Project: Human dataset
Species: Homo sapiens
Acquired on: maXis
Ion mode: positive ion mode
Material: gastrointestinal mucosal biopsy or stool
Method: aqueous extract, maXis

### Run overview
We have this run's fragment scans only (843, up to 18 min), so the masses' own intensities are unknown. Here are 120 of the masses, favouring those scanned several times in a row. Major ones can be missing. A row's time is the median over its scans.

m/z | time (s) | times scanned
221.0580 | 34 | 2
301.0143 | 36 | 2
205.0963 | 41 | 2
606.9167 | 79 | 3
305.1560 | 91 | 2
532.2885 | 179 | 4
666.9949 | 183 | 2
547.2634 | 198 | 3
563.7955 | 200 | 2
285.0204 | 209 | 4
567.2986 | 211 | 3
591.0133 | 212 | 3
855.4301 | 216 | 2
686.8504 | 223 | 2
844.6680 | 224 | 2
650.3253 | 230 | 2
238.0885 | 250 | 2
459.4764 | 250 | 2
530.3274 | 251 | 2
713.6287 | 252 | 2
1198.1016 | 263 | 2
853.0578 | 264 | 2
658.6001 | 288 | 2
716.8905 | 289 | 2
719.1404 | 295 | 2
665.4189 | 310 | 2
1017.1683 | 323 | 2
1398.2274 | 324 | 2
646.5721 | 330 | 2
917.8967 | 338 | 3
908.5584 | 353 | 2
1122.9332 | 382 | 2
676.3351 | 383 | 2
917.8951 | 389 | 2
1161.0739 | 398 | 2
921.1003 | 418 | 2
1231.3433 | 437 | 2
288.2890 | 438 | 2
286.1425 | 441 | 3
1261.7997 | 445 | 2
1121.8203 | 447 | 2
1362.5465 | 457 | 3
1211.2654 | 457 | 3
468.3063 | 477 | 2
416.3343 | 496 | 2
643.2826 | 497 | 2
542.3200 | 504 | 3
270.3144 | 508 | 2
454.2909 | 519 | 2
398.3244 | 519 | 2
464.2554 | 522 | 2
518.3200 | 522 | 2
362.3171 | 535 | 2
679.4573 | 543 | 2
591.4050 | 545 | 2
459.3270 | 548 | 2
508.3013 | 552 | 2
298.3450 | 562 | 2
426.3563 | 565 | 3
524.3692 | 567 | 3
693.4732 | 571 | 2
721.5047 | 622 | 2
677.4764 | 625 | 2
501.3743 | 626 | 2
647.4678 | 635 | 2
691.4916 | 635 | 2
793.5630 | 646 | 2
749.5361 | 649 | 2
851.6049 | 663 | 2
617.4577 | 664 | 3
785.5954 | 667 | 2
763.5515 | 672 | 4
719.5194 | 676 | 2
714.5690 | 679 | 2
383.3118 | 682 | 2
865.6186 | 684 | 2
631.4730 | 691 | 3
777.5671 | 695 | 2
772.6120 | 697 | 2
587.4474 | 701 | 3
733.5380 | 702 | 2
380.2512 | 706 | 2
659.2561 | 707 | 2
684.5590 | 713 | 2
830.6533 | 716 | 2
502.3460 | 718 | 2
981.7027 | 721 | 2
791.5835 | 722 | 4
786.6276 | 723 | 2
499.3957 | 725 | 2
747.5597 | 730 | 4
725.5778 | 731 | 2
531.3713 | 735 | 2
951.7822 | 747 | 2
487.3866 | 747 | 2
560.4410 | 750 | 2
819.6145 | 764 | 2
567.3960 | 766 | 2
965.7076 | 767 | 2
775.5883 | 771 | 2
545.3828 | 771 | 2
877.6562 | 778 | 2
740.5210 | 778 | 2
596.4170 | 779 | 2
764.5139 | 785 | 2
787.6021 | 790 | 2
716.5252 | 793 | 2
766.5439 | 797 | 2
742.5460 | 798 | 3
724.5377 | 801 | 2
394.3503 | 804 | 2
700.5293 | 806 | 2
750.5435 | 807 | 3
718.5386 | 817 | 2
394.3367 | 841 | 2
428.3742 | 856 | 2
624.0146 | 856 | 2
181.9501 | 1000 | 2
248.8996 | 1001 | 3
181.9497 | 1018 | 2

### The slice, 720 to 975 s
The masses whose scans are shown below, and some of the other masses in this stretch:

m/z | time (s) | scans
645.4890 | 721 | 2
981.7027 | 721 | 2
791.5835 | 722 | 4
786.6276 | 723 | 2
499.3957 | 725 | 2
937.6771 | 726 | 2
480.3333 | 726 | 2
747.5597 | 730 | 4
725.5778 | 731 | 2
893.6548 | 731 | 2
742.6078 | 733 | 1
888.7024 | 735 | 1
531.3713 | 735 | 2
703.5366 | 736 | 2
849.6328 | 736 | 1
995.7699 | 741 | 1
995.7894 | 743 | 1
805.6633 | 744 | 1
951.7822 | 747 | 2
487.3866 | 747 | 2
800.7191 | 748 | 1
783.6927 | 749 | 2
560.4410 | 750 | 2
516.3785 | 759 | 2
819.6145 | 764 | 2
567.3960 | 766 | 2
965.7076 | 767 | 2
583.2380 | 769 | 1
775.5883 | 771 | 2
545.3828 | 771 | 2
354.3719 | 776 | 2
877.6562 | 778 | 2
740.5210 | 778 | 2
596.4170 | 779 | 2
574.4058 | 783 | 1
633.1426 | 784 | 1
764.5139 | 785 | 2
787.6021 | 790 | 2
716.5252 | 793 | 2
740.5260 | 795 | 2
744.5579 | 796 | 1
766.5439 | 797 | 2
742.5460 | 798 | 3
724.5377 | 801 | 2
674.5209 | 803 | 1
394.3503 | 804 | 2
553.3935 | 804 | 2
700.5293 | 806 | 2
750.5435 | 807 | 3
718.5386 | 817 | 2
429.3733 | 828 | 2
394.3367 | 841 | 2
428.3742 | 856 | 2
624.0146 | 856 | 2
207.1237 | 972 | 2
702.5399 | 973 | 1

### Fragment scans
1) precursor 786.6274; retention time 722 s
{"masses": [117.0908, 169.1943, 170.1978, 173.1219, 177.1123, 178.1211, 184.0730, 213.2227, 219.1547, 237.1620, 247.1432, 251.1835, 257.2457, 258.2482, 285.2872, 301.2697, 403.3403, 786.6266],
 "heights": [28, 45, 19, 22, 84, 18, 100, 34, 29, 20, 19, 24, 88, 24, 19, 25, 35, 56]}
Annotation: Fragments with one fitting formula: 169.1943 C12H25+. Formula: undetermined. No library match.

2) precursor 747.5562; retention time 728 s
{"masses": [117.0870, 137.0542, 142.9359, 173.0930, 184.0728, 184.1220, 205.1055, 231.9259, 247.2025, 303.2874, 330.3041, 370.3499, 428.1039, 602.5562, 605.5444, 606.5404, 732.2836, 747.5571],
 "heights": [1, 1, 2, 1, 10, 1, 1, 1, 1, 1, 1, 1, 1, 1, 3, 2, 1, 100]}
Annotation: Tentative composition C40H80N2O8P+. A better scan would help confirm this.
Peaks: 747.5571 C40H80N2O8P+ precursor; 606.5404 C38H72NO4+; 303.2874 C18H39O3+; 247.2025 C12H27N2O3+; 205.1055 C9H17O5+; 184.0728 C5H15NO4P+; 173.0930 C7H13N2O3+; 137.0542 C3H9N2O4+

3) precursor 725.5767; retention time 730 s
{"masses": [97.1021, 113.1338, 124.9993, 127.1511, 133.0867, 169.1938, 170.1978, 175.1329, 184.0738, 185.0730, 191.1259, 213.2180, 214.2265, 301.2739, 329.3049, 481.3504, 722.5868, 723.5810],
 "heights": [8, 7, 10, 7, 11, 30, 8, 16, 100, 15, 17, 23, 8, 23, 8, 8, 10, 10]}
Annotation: Fragments with one fitting formula: 169.1938 C12H25+, 97.1021 C7H13+. Formula: undetermined. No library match.

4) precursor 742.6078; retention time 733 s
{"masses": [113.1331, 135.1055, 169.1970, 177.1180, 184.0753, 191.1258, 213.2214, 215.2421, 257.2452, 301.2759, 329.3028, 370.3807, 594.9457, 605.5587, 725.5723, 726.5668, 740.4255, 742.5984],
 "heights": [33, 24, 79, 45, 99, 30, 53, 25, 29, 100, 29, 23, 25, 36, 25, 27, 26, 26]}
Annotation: Fragments with one fitting formula: 113.1331 C8H17+. Formula: undetermined. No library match.

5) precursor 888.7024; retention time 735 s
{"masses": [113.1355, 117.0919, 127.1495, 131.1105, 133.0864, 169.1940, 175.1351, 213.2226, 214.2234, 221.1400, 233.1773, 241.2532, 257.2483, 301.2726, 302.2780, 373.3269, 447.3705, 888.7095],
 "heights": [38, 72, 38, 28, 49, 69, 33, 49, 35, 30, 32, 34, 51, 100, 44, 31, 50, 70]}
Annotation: Fragments with one fitting formula: 169.1940 C12H25+, 117.0919 C6H13O2+. Formula: undetermined. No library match.

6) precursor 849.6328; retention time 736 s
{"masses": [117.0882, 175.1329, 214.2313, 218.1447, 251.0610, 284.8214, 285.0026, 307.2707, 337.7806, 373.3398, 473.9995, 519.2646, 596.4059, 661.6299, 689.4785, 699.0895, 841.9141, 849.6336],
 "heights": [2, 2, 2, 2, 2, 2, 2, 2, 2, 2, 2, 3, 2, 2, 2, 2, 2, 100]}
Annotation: Tentative composition C45H90N2O10P+. Another ion of the same compound would help confirm this.

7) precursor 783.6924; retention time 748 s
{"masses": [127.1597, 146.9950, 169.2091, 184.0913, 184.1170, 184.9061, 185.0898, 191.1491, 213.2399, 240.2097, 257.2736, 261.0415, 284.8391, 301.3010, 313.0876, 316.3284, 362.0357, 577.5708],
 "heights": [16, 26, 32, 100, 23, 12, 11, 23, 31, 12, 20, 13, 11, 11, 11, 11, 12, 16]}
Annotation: Formula: undetermined. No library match.

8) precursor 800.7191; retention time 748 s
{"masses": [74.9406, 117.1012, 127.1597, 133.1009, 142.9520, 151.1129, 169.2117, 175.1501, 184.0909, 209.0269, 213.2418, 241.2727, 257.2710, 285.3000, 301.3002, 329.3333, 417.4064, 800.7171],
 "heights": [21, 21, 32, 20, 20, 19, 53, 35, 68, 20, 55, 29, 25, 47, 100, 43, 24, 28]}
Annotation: Fragments with one fitting formula: 133.1009 C10H13+, 117.1012 C5H13N2O+. Formula: undetermined. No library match.

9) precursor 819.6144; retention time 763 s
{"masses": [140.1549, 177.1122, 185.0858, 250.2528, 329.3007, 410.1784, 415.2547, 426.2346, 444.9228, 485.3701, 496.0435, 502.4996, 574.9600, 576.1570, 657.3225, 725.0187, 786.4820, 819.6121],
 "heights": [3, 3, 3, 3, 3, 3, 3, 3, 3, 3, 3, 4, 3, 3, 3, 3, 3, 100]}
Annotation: Tentative composition C44H88N2O9P+. A better scan would help confirm this.

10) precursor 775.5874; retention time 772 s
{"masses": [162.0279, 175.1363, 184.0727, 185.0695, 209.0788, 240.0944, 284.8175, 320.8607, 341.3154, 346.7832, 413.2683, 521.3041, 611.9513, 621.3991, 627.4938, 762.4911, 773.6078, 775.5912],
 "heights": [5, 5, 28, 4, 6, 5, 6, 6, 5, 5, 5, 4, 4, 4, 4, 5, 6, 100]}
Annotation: Tentative composition C42H84N2O8P+. A better scan would help confirm this.

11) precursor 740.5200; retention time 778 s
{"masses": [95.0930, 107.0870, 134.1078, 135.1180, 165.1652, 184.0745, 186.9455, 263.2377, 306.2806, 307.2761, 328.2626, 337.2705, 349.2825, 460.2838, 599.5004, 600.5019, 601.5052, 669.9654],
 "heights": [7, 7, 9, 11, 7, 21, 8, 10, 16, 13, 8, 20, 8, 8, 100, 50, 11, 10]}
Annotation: Ion formula C41H75NO8P+; adduct and structure open. Likely class: Glycerophospholipids.
Peaks: 599.5004 C39H67O4+; 460.2838 C23H43NO6P+; 337.2705 C21H37O3+; 328.2626 C22H34NO+; 306.2806 C20H36NO+; 263.2377 C18H31O+

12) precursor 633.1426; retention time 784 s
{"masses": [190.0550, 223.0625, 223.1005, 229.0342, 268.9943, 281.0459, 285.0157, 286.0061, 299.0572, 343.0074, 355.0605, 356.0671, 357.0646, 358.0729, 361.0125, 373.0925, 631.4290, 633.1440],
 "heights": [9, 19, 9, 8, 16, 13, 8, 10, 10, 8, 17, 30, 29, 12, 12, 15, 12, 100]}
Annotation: Tentative composition C27H30NaO16+.
Peaks: 633.1440 C27H30NaO16+ precursor; 361.0125 C14H10NaO10+; 355.0605 C13H16NaO10+; 299.0572 C7H16NaO11+; 229.0342 C9H9O7+

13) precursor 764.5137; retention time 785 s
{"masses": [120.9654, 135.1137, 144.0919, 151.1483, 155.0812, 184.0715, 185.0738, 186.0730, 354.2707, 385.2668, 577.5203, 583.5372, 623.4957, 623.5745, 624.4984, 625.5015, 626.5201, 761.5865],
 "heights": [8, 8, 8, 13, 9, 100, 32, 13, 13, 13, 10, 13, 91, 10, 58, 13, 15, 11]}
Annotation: Tentative composition C43H75NO8P+. Likely class: Glycerophospholipids. A better scan would help confirm this.
Peaks: 184.0715 C5H15NO4P+; 151.1483 C11H19+

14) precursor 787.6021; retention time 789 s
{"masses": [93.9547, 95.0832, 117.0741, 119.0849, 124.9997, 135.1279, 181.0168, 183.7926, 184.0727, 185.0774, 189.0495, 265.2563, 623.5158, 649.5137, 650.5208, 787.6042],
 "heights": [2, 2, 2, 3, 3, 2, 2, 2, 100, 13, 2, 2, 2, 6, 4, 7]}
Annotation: Tentative composition C44H85NO8P+. What was isolated is the M+1 isotope of that ion.

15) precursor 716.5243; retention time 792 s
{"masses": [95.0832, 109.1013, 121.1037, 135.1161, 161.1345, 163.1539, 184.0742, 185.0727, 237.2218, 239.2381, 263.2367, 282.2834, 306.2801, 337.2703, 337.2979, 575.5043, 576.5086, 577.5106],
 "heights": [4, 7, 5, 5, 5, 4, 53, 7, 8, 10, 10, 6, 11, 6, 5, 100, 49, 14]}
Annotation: Ion formula C39H75NO8P+; adduct and structure open. Likely class: Glycerophospholipids.
Peaks: 575.5043 C37H67O4+; 337.2703 C21H37O3+; 306.2801 C20H36NO+; 263.2367 C18H31O+; 239.2381 C16H31O+; 237.2218 C16H29O+; 135.1161 C10H15+; 109.1013 C8H13+

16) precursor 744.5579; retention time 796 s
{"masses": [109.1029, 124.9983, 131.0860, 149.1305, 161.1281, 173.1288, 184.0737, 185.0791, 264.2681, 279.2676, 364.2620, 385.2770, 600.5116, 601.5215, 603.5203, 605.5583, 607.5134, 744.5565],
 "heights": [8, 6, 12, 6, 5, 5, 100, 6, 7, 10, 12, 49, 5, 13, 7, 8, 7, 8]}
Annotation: C41H79NO8P+; most likely C41H78NO8P as [M+H]+. No structure assigned. Likely class: Glycerophospholipids. A better scan would help confirm this.
Peaks: 744.5565 C41H79NO8P+ precursor; 601.5215 C39H69O4+; 600.5116 C35H71NO4P+; 279.2676 C19H35O+; 264.2681 C18H34N+; 131.0860 C10H11+; 124.9983 C2H6O4P+

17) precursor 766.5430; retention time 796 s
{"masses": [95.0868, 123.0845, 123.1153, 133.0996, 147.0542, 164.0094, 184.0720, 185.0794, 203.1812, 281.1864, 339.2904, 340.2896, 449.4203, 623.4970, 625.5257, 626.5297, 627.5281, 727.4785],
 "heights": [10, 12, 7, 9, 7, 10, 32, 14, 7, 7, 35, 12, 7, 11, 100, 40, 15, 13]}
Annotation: Appears at about the same time as scan 16, and together they fit one molecule, C41H78NO8P, as [M+H]+ there and [M+Na]+ here. Without that clue: Tentative composition C43H77NO8P+. A better scan would help confirm this.

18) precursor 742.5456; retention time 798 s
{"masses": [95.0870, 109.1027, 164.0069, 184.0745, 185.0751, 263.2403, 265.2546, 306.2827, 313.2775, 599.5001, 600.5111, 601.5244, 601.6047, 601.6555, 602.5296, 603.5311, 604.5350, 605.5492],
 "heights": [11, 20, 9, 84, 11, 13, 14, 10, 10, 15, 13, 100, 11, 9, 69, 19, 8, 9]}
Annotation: Neutral losses: C2H8NO4P to 601.5244. Formula: undetermined. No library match.

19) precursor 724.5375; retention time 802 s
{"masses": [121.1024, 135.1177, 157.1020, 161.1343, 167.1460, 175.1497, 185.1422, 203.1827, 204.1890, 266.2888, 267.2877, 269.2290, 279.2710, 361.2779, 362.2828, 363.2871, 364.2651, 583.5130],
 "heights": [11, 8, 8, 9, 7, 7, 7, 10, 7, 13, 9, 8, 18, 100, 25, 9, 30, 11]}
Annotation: Fragments with one fitting formula: 157.1020 C12H13+, 135.1177 C10H15+. Formula: undetermined. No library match.

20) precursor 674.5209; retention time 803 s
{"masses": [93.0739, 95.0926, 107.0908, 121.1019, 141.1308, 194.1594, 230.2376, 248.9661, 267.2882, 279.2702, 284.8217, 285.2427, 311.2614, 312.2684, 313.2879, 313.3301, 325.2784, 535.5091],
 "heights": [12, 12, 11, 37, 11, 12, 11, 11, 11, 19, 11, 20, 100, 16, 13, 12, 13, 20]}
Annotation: Fragments with one fitting formula: 121.1019 C9H13+. Formula: undetermined. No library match.

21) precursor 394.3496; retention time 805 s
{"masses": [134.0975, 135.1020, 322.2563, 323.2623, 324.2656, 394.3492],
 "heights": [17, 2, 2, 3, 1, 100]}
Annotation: Ion formula C28H44N+; adduct and structure open. A better scan would help confirm this.

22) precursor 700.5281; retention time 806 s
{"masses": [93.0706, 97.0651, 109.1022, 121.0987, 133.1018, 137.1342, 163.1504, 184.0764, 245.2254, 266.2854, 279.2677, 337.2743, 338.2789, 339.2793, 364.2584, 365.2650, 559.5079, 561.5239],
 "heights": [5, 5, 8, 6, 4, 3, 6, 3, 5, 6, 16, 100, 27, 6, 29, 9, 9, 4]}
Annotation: C39H75NO7P+; most likely C39H74NO7P as [M+H]+. No structure assigned. Likely class: Glycerophospholipids.
Peaks: 559.5079 C37H67O3+; 365.2650 C22H37O4+; 364.2584 C18H39NO4P+; 337.2743 C21H37O3+; 279.2677 C19H35O+; 266.2854 C18H36N+; 245.2254 C18H29+; 133.1018 C10H13+; 109.1022 C8H13+; 97.0651 C6H9O+; 93.0706 C7H9+

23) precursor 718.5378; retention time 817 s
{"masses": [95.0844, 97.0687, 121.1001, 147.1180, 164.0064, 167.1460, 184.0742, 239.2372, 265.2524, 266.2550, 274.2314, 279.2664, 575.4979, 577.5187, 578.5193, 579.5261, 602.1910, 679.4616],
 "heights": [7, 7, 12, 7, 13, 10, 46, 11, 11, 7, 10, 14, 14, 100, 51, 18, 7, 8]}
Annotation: Ion formula C39H77NO8P+; adduct and structure open. Likely class: Glycerophospholipids.
Peaks: 577.5187 C37H69O4+; 279.2664 C19H35O+; 265.2524 C18H33O+; 239.2372 C16H31O+; 121.1001 C9H13+; 95.0844 C7H11+

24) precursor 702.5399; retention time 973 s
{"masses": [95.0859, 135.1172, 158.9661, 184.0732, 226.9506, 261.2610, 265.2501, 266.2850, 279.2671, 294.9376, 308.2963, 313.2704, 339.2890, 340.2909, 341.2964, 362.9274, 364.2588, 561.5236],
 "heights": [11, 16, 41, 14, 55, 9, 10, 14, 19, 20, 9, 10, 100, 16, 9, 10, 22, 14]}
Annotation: Ion formula C39H77NO7P+; adduct and structure open. Likely class: Glycerophospholipids.
Peaks: 561.5236 C37H69O3+; 364.2588 C18H39NO4P+; 339.2890 C21H39O3+; 313.2704 C19H37O3+; 308.2963 C20H38NO+; 279.2671 C19H35O+; 266.2850 C18H36N+; 265.2501 C18H33O+; 184.0732 C5H15NO4P+; 135.1172 C10H15+; 95.0859 C7H11+

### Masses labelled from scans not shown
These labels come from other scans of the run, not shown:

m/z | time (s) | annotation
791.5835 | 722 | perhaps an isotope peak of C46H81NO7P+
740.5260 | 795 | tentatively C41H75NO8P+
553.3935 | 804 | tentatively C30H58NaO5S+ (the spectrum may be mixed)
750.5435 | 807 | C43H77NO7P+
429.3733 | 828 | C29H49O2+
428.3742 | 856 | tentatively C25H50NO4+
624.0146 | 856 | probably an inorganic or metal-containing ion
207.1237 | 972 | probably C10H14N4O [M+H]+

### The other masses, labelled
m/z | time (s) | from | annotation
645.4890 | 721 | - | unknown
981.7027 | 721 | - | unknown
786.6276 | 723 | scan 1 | unknown
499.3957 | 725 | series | probably a PEG-type polymer or detergent, in a series 44.026 Da apart in neutral mass
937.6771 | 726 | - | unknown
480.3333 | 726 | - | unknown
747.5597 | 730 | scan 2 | tentatively C40H80N2O8P+
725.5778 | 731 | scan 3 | unknown
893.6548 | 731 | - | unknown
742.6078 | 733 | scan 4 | unknown
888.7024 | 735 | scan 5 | unknown
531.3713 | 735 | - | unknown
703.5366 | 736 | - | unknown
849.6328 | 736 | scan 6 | tentatively C45H90N2O10P+
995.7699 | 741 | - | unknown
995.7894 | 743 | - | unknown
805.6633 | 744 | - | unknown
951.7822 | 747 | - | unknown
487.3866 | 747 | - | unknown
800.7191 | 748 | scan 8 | unknown
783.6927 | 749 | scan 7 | unknown
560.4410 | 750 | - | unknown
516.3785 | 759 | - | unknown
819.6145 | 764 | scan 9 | tentatively C44H88N2O9P+
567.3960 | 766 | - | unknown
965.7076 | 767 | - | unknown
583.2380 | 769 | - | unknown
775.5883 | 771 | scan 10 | tentatively C42H84N2O8P+
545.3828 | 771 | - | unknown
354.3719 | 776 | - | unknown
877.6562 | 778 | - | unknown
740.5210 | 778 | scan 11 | C41H75NO8P+
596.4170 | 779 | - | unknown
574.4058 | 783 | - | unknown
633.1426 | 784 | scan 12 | tentatively C27H30NaO16+
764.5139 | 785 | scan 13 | tentatively C43H75NO8P+
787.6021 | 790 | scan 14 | perhaps an isotope peak of C44H85NO8P+
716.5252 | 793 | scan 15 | C39H75NO8P+
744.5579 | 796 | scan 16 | probably C41H78NO8P [M+H]+
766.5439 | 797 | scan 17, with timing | tentatively C43H77NO8P+, though it may just be [M+Na]+ of the molecule that gives 744.5579 (C41H78NO8P)
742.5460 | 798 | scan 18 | unknown
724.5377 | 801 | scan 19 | unknown
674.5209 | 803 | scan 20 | unknown
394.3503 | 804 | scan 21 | probably C28H44N+
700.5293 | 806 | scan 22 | probably C39H74NO7P [M+H]+
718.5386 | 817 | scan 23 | C39H77NO8P+
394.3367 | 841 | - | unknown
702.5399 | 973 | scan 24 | C39H77NO7P+